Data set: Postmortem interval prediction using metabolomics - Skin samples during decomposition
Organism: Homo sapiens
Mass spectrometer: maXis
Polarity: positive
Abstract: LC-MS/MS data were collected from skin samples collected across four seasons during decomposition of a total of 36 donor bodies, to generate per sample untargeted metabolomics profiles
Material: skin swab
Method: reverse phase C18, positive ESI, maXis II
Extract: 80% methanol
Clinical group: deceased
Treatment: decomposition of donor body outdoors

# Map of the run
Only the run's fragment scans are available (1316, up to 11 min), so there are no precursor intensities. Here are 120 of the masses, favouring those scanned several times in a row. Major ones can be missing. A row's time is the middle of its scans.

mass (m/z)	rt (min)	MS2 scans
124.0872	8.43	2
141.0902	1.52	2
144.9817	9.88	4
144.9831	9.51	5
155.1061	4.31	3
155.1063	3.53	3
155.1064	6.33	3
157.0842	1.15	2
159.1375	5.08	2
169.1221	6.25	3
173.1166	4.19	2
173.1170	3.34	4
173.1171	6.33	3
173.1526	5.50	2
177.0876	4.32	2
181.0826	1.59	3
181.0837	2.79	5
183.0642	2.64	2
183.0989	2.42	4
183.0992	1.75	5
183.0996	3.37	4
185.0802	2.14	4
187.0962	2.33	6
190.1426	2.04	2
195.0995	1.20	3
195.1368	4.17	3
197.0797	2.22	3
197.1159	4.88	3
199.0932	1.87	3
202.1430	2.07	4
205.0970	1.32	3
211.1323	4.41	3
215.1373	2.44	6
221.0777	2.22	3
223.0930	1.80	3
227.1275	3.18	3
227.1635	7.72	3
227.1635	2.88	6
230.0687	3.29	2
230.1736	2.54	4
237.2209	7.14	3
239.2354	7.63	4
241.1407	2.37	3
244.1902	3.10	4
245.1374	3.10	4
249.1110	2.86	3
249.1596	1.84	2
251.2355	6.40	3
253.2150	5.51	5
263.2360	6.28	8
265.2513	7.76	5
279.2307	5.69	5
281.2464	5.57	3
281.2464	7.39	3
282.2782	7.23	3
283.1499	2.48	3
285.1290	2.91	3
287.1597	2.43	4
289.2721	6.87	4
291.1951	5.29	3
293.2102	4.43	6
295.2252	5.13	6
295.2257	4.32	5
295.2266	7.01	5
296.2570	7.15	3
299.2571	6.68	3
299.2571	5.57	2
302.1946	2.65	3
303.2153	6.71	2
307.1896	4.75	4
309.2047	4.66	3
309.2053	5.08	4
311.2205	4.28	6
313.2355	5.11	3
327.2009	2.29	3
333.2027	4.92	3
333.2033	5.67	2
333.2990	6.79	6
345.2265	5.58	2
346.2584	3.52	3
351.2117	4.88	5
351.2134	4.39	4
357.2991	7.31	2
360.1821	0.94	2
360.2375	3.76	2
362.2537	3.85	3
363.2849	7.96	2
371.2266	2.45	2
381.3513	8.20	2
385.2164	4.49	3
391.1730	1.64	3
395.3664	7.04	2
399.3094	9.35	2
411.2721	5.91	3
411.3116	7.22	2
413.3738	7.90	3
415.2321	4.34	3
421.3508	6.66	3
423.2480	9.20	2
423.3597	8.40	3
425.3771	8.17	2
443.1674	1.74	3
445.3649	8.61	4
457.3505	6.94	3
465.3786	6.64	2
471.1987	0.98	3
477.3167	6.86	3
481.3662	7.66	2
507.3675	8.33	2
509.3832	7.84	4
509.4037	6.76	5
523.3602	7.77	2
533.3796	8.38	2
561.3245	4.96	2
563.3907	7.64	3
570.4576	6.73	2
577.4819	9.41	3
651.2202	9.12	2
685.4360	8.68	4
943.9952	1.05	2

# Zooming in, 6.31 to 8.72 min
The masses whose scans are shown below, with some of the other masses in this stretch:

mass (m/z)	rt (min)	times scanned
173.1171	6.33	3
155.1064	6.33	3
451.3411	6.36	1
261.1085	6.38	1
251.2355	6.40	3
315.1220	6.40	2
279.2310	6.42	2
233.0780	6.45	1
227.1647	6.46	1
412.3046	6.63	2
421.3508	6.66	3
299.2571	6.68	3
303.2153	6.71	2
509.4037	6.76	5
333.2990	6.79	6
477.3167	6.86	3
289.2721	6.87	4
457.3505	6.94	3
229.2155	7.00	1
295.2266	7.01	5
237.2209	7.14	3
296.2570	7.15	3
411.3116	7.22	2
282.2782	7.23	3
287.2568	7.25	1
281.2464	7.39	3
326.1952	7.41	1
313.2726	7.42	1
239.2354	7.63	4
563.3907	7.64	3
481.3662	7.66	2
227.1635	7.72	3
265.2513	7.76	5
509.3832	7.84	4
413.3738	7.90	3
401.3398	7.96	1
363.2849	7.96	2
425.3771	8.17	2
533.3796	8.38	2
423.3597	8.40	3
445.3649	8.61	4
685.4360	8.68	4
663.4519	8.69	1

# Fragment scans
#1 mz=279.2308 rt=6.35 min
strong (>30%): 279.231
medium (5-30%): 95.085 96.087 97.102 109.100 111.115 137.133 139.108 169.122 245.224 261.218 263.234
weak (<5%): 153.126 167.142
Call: Tentative composition C18H31O2+.

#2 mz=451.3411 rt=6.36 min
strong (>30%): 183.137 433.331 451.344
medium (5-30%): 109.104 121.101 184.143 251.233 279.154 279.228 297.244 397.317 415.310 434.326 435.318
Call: Tentative composition C27H47O5+.
Fragment ions: m/z 451.344 C27H47O5+ precursor; m/z 433.331 C27H45O4+ (H2O lost); m/z 297.244 C18H33O3+; m/z 183.137 C11H19O2+; m/z 121.101 C9H13+
Ranked candidates for C27H46O5 [M+H]+: 28-Norcastasterone, CC(C)CC(O)C(O)C(C)C1CCC2C3CC(=O)C4CC(O)C(O)CC4(C)C3CCC12C: 0.09; CC(C)C(O)CC(O)C(C)C1CCC2C3CC(=O)C4CC(O)C(O)CC4(C)C3CCC12C: 0.07; something else: 0.84

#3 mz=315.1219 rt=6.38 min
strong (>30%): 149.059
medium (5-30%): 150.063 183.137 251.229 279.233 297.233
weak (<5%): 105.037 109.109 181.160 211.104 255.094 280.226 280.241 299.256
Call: Tentative composition C18H19O5+.
Fragment ions: m/z 149.059 C9H9O2+
Ranked candidates for C18H18O5 [M+H]+: Diethylene glycol dibenzoate, O=C(OCCOCCOC(=O)c1ccccc1)c1ccccc1: 0.43; something else: 0.57

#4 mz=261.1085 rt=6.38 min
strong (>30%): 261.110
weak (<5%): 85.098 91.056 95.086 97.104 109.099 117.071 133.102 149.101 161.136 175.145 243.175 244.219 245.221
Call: Tentative composition C13H18NaO4+. This ion alone may not settle the call.

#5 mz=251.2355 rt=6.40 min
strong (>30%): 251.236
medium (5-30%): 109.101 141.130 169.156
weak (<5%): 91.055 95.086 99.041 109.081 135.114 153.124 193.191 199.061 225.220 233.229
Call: Tentative composition C17H31O+.

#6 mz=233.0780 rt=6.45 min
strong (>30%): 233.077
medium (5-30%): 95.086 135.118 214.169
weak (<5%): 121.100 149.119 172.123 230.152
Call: Tentative composition C11H14NaO4+. This ion alone may not settle the call.

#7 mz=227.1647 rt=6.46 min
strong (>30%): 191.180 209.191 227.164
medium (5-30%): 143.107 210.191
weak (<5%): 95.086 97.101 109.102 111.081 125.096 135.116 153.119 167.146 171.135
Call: Tentative composition C13H23O3+. A better scan would help confirm this.

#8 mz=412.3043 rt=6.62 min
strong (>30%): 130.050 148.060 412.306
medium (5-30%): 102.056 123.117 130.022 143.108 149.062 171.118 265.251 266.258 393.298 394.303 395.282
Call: C23H42NO5+; most likely C23H41NO5 as [M+H]+. No structure assigned. Likely class: Carboxylic acids and derivatives.
Fragment ions: m/z 412.306 C23H42NO5+ precursor; m/z 395.282 C23H39O5+ (NH3 lost); m/z 265.251 C18H33O+; m/z 171.118 C13H15+; m/z 148.060 C5H10NO4+; m/z 143.108 C8H15O2+; m/z 130.050 C5H8NO3+; m/z 123.117 C9H15+; m/z 102.056 C4H8NO2+

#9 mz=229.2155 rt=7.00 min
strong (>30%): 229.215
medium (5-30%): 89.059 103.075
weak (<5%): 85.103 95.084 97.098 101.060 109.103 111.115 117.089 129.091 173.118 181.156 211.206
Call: The ion is C14H29O2+. Likely class: Fatty Acyls.
Fragment ions: m/z 229.215 C14H29O2+ precursor; m/z 211.206 C14H27O+ (H2O lost); m/z 129.091 C7H13O2+; m/z 109.103 C8H13+; m/z 103.075 C5H11O2+; m/z 101.060 C5H9O2+; m/z 85.103 C6H13+
Ranked candidates for C14H28O2 [M+H]+: Ethyl dodecanoate, CCCCCCCCCCCC(=O)OCC: 0.23; Methyl tridecanoate, CCCCCCCCCCCCC(=O)OC: 0.12; Dodecyl acetate, CCCCCCCCCCCCOC(C)=O: 0.08; Myristic acid, CCCCCCCCCCCCCC(=O)O: 0.04; something else: 0.53

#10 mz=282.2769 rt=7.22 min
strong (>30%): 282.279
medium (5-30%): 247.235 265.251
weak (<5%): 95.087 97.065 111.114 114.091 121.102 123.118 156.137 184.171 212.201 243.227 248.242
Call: The ion is C18H36NO+.
Fragment ions: m/z 282.279 C18H36NO+ precursor; m/z 265.251 C18H33O+ (NH3 lost); m/z 212.201 C13H26NO+ (C5H10 lost); m/z 184.171 C11H22NO+ (C7H14 lost); m/z 156.137 C9H18NO+; m/z 123.118 C9H15+; m/z 121.102 C9H13+; m/z 114.091 C6H12NO+; m/z 97.065 C6H9O+; m/z 95.087 C7H11+

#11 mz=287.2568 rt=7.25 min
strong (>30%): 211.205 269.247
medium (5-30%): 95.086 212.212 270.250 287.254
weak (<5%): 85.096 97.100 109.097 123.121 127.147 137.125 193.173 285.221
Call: C17H35O3+; most likely C17H34O3 as [M+H]+. No structure assigned. Likely class: Fatty Acyls.
Fragment ions: m/z 269.247 C17H33O2+ (H2O lost); m/z 211.205 C14H27O+ (C3H8O2 lost); m/z 95.086 C7H11+
Ranked candidates for C17H34O3 [M+H]+: 3-hydroxypropyl tetradecanoate, CCCCCCCCCCCCCC(=O)OCCCO: 0.25; 2-hydroxypropyl tetradecanoate, CCCCCCCCCCCCCC(=O)OCC(C)O: 0.05; something else: 0.70

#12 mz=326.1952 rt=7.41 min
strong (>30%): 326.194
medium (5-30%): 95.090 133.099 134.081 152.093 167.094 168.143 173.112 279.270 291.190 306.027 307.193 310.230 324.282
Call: Tentative composition C17H28NO5+. The call may need more than this one scan.

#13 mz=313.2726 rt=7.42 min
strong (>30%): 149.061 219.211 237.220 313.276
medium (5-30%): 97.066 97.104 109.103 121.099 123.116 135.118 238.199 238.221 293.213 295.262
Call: The ion is C19H37O3+.
Fragment ions: m/z 313.276 C19H37O3+ precursor; m/z 295.262 C19H35O2+ (H2O lost); m/z 237.220 C16H29O+ (C3H8O2 lost); m/z 219.211 C16H27+; m/z 135.118 C10H15+; m/z 123.116 C9H15+; m/z 109.103 C8H13+; m/z 97.066 C6H9O+

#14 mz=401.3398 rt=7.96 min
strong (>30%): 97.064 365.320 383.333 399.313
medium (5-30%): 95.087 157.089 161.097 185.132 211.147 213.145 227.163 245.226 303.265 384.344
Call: The ion is C27H45O2+. Likely class: Steroids and steroid derivatives.
Fragment ions: m/z 383.333 C27H43O+ (H2O lost); m/z 365.320 C27H41+ (2 H2O lost); m/z 303.265 C21H35O+ (C6H10O lost); m/z 245.226 C18H29+; m/z 211.147 C16H19+; m/z 185.132 C14H17+; m/z 161.097 C11H13O+; m/z 97.064 C6H9O+; m/z 95.087 C7H11+
Ranked candidates for C27H44O2 [M+H]+: alfacalcidol, C=C1C(=CC=C2CCCC3(C)C2CCC3C(C)CCCC(C)C)CC(O)CC1O: 0.31; cholesta-5,7-dien-3beta,24S-diol, CC(C)C(O)CCC(C)C1CCC2C3=CC=C4CC(O)CCC4(C)C3CCC21C: 0.07; Cholesta-5,7-diene-1,3-diol, CC(C)CCCC(C)C1CCC2C3=CC=C4CC(O)CC(O)C4(C)C3CCC21C: 0.06; cholesta-5,7-dien-3beta,4beta-diol, CC(C)CCCC(C)C1CCC2C3=CC=C4C(O)C(O)CCC4(C)C3CCC21C: 0.06; something else: 0.50

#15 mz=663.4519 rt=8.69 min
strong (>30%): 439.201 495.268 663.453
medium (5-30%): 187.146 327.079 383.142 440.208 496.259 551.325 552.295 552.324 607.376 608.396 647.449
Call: The ion is C42H64O4P+. Likely class: Organic phosphoric acids and derivatives.
Fragment ions: m/z 663.453 C42H64O4P+ precursor; m/z 551.325 C34H48O4P+; m/z 495.268 C30H40O4P+; m/z 439.201 C26H32O4P+; m/z 383.142 C22H24O4P+
Ranked candidates for C42H63O4P [M+H]+: Tris(2,4-di-tert-butylphenyl)phosphate, CC(C)(C)c1ccc(OP(=O)(Oc2ccc(C(C)(C)C)cc2C(C)(C)C)Oc2ccc(C(C)(C)C)cc2C(C)(C)C)c(C(C)(C)C)c1: 0.15; something else: 0.85

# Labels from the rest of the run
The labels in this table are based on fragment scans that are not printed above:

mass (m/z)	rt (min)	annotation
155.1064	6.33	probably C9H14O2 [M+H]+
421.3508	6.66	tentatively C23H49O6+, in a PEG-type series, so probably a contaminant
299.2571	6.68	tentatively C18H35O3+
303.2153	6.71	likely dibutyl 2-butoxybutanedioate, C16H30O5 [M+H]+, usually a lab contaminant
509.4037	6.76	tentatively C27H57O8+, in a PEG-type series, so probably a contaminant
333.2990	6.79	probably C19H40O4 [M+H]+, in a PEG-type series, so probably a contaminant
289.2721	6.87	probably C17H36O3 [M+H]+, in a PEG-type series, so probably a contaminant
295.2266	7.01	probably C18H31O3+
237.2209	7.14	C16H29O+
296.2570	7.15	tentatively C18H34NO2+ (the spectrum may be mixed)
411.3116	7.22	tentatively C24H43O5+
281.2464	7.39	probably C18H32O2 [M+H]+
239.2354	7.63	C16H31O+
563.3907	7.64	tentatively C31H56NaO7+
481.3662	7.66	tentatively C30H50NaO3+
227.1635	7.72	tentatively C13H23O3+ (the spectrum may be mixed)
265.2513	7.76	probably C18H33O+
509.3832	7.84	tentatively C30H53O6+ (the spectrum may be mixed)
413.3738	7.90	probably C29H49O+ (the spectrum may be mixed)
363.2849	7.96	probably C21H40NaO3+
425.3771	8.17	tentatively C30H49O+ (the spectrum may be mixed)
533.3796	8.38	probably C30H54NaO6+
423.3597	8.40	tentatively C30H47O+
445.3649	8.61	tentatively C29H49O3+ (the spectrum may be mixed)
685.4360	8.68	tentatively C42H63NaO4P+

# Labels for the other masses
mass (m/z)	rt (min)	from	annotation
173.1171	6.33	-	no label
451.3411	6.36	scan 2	tentatively C27H47O5+
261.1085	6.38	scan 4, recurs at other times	tentatively C13H18NaO4+ (perhaps background, or a peak's tail)
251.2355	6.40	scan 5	tentatively C17H31O+
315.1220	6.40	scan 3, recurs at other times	tentatively C18H19O5+ (perhaps background, or a peak's tail)
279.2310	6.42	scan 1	tentatively C18H31O2+
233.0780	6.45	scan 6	tentatively C11H14NaO4+
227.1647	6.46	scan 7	tentatively C13H23O3+
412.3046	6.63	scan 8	probably C23H41NO5 [M+H]+
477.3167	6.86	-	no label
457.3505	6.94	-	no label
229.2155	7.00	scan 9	C14H29O2+
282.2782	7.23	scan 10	C18H36NO+
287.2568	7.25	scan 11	probably C17H34O3 [M+H]+
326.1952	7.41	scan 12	tentatively C17H28NO5+
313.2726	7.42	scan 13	C19H37O3+
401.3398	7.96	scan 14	C27H45O2+
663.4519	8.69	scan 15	C42H64O4P+